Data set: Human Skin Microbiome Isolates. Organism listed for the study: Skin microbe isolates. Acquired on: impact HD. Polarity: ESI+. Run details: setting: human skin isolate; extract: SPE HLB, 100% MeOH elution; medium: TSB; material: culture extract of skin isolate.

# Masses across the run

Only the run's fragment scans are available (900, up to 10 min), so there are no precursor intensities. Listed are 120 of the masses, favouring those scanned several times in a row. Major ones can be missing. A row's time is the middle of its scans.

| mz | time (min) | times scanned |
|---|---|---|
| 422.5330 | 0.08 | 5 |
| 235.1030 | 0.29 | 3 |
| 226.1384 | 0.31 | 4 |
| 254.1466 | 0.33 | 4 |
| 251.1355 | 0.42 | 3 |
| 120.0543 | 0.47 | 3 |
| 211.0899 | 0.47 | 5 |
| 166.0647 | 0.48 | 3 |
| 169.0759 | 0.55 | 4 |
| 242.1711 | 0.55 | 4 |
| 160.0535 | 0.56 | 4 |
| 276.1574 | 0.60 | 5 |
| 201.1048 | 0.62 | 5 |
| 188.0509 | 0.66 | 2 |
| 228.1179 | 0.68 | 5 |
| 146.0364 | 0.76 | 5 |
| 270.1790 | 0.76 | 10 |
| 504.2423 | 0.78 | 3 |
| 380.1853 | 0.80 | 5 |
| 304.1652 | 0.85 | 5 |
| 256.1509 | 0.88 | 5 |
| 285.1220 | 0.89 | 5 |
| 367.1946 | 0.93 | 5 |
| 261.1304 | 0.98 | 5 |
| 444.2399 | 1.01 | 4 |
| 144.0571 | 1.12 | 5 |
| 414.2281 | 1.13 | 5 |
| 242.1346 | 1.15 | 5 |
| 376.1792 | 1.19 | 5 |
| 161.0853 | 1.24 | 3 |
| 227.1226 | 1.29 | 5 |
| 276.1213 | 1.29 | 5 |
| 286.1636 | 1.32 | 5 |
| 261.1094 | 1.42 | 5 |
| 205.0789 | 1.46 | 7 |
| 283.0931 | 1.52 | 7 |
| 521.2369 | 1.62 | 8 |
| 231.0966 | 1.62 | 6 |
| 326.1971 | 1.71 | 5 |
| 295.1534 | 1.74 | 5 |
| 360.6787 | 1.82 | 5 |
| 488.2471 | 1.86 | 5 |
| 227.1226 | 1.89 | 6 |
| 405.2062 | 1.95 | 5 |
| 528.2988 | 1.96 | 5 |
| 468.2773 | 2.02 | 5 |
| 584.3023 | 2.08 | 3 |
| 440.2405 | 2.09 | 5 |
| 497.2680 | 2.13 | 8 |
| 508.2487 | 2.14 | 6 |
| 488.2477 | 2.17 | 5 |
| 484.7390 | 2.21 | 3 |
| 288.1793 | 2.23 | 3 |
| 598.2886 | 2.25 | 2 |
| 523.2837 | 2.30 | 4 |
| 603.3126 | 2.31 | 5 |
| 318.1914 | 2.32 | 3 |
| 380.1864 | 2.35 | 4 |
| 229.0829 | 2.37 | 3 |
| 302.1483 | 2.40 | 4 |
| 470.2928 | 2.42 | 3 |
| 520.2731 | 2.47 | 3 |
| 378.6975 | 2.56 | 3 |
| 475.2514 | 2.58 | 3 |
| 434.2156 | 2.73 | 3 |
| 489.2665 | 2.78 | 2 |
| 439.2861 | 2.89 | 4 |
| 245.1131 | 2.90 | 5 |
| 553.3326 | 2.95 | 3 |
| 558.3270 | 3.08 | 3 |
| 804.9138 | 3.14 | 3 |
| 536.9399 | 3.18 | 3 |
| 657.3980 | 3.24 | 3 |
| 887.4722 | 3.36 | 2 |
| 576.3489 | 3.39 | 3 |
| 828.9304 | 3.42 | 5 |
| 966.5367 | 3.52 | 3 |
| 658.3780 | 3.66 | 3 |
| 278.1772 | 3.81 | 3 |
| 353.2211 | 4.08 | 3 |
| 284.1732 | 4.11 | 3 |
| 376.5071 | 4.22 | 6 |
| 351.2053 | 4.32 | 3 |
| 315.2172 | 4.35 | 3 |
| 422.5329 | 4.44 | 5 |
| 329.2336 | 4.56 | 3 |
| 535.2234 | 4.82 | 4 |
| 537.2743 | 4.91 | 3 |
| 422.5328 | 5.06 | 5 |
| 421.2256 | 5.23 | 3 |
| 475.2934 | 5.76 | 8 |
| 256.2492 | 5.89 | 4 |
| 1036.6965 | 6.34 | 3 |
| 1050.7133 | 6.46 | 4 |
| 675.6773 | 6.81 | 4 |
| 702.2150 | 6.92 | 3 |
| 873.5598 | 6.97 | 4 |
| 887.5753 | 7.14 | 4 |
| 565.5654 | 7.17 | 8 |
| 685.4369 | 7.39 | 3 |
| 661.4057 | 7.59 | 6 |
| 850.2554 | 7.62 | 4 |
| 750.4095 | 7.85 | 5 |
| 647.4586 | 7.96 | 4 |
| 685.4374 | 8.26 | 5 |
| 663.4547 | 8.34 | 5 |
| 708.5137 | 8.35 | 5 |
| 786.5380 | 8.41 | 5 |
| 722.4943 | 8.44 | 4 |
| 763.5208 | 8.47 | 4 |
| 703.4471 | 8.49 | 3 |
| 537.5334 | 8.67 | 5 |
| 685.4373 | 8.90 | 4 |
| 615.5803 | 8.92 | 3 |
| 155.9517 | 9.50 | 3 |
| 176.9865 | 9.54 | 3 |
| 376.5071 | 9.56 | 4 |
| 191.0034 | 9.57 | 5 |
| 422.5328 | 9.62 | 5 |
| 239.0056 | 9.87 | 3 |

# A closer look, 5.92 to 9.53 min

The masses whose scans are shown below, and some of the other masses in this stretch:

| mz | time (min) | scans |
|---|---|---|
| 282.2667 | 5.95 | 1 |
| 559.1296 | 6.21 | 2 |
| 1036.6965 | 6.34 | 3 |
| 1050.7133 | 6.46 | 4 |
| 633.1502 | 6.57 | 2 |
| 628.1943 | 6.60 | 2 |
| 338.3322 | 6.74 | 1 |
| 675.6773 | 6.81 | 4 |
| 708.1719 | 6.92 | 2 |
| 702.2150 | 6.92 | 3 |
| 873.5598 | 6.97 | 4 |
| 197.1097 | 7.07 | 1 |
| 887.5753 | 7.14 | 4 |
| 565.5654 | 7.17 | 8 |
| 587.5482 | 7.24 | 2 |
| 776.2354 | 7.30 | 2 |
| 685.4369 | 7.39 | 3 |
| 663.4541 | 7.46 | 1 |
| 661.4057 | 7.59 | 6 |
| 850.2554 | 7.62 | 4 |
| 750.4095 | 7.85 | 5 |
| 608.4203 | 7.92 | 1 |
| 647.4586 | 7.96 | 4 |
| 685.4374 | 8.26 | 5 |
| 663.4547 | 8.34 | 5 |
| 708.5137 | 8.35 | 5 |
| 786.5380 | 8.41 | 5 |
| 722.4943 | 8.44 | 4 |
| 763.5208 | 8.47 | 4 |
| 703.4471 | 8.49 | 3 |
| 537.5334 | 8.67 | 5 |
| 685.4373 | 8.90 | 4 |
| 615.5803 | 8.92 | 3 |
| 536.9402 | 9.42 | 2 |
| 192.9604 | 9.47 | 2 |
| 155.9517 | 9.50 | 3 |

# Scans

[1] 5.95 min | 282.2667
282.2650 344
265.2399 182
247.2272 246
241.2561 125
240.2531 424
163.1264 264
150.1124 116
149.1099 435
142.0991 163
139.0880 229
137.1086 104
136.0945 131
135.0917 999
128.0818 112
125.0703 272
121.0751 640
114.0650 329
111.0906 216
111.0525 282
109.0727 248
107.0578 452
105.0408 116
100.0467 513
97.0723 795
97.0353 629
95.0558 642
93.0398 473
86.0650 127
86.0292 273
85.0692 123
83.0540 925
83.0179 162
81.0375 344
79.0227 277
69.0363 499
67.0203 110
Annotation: Losses from the precursor: NH3 to 265.2399.

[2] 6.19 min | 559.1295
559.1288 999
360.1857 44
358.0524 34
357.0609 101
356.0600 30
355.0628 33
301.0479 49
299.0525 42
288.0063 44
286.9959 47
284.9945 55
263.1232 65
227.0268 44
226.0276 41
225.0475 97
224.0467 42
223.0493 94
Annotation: Tentative composition C26H25ClN6NaO3S+. A better scan would help confirm this.
Annotated peaks: 226.0276 = C8H8N3O3S+ | 299.0525 = C20H11OS+ | 559.1288 = precursor
Candidates for C26H25ClN6O3S [M+Na]+, with the chance of each: N#CCCN(C1CCCC1)S(=O)(=O)c1ccc(Nc2ncc3c(n2)-c2ccc(Cl)cc2NC(=O)C3)cc1 (0.08) | [C-]#[N+]CCN(C1CCCC1)S(=O)(=O)c1ccc(Nc2ncc3c(n2)-c2ccc(Cl)cc2NC(=O)C3)cc1 (0.03) | something else (0.89)

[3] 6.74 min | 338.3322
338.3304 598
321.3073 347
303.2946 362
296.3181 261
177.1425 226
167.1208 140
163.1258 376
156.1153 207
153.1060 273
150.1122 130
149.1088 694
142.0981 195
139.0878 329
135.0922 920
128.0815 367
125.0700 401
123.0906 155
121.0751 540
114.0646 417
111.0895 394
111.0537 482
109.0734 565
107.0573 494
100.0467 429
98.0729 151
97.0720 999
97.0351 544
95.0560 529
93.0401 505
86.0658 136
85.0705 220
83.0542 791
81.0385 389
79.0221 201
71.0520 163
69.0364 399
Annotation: Losses from the precursor: H2O + NH3 to 303.2946. Low-mass fragments fit 135.0922 C8H11N2+, 128.0815 C5H10N3O+.

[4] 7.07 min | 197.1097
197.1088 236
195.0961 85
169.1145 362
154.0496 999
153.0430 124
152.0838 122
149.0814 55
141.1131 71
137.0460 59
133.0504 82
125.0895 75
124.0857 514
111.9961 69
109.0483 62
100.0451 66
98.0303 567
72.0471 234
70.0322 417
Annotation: Losses from the precursor: CO to 169.1145.

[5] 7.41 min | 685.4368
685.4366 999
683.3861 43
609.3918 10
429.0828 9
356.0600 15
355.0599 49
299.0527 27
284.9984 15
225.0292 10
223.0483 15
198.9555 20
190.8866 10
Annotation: Ion formula C42H63NaO4P+; adduct and structure open. This ion alone may not settle the call.

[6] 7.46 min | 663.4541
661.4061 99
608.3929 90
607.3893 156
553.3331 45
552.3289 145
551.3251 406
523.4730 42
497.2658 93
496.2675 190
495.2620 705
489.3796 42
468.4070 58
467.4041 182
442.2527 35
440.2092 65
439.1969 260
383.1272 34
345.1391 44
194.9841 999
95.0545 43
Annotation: [M+H]+ of C42H63O4P; a weak lead is Tris(2,4-di-tert-butylphenyl)phosphate, CC(C)(C)c1ccc(OP(=O)(Oc2ccc(C(C)(C)C)cc2C(C)(C)C)Oc2ccc(C(C)(C)C)cc2C(C)(C)C)c(C(C)(C)C)c1 or something close to it.

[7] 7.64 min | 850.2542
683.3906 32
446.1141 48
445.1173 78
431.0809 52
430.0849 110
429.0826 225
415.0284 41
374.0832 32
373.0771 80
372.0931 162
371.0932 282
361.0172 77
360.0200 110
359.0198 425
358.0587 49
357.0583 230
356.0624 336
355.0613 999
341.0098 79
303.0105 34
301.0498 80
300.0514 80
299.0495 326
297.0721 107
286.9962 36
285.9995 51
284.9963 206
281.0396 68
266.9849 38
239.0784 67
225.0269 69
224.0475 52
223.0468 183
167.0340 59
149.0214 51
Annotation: Tentative composition C42H44NO18+. This ion alone may not settle the call.
Annotated peaks: 167.0340 = C8H7O4+ | 223.0468 = C10H9NO5+• | 284.9963 = C6H7NO12+• | 360.0200 = C12H10NO12+ | 372.0931 = C15H18NO10+ | 373.0771 = C15H17O11+ | 415.0284 = C19H11O11+ | 429.0826 = C21H17O10+ | 431.0809 = C17H19O13+ | 445.1173 = C15H25O15+ | 446.1141 = C14H24NO15+

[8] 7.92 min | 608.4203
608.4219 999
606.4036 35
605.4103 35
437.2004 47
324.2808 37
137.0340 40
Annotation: Tentative composition C31H64NO6P2+. A better scan would help confirm this.

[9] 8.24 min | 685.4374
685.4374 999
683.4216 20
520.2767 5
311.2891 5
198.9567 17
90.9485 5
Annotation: Ion formula C42H63NaO4P+; adduct and structure open. This ion alone may not settle the call.

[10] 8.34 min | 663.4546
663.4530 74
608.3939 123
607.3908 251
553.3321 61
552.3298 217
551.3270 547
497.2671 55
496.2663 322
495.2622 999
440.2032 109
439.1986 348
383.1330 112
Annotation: Ion formula C42H64O4P+; adduct and structure open. A better scan would help confirm this.

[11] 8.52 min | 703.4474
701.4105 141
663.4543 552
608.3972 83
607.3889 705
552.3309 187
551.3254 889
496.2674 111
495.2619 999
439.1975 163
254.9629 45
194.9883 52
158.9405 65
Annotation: Tentative composition C42H65NaO5P+.
Annotated peaks: 495.2619 = C28H41NaO4P+ | 551.3254 = C32H49NaO4P+ | 607.3889 = C36H57NaO4P+ (C6H8O lost) | 663.4543 = C42H64O4P+ (HNaO lost)

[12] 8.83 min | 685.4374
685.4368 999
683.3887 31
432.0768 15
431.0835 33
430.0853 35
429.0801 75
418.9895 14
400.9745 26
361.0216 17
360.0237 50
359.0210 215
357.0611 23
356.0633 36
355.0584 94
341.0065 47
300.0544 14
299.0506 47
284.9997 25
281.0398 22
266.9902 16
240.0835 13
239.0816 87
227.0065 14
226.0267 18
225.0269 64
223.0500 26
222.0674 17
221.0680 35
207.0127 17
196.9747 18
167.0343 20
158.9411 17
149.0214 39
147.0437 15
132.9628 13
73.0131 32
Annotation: Tentative composition C42H63NaO4P+. This ion alone may not settle the call.

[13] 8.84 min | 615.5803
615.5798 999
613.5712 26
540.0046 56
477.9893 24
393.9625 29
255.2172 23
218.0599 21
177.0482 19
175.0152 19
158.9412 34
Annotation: Tentative composition C38H76N2NaO2+. A better scan would help confirm this.

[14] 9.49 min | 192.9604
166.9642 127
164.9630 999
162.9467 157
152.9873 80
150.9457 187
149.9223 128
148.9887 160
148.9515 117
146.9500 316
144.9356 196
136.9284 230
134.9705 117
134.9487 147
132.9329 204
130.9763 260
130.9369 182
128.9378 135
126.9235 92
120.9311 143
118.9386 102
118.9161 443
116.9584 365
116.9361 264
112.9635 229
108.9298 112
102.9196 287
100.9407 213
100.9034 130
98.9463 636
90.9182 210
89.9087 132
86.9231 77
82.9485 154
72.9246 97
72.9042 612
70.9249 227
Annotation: Reads as inorganic or metal-containing ion.

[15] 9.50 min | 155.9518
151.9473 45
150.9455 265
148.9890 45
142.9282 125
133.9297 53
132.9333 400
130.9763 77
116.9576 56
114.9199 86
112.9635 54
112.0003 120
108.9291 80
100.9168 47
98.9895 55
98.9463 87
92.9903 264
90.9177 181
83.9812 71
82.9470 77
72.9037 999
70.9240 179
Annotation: Reads as inorganic or metal-containing ion.

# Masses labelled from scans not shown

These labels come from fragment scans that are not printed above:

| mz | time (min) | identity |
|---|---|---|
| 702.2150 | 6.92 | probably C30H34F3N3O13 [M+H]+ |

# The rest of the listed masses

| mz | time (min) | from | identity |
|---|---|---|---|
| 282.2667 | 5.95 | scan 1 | no label |
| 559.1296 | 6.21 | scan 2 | tentatively C26H25ClN6NaO3S+ |
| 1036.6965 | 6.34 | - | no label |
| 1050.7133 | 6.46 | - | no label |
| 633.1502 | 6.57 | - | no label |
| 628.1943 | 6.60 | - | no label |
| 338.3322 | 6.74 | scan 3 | no label |
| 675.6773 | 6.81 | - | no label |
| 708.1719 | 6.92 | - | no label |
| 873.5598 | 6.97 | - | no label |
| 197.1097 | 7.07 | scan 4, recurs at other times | no label (perhaps background, or a peak's tail) |
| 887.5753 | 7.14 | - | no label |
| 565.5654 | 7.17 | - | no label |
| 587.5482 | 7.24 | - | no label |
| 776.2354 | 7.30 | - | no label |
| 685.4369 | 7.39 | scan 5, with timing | probably [M+Na]+ of the molecule that gives 663.4541 (tentatively Tris(2,4-di-tert-butylphenyl)phosphate or an isomer), usually a lab contaminant |
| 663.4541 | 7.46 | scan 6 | tentatively Tris(2,4-di-tert-butylphenyl)phosphate or an isomer, C42H63O4P [M+H]+, usually a lab contaminant |
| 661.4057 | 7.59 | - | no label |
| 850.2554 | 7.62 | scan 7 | tentatively C42H44NO18+ |
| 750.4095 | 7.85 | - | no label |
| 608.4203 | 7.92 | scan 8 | tentatively C31H64NO6P2+ |
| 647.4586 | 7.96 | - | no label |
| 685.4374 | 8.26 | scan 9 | probably C42H63NaO4P+ |
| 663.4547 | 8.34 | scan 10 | probably C42H64O4P+ |
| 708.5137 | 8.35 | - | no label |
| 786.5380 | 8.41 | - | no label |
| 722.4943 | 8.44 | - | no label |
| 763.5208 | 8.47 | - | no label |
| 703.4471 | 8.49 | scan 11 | tentatively C42H65NaO5P+ |
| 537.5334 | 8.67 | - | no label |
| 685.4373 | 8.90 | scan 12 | tentatively C42H63NaO4P+ |
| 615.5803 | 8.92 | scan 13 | tentatively C38H76N2NaO2+ |
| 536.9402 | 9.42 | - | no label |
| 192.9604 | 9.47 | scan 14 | probably an inorganic or metal-containing ion |
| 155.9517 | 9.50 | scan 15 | probably an inorganic or metal-containing ion |

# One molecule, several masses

- At 7.46 min, 2 masses probably come from one molecule, tentatively Tris(2,4-di-tert-butylphenyl)phosphate or an isomer (C42H63O4P), usually a lab contaminant: 663.4541 [M+H]+ and 685.4369 [M+Na]+.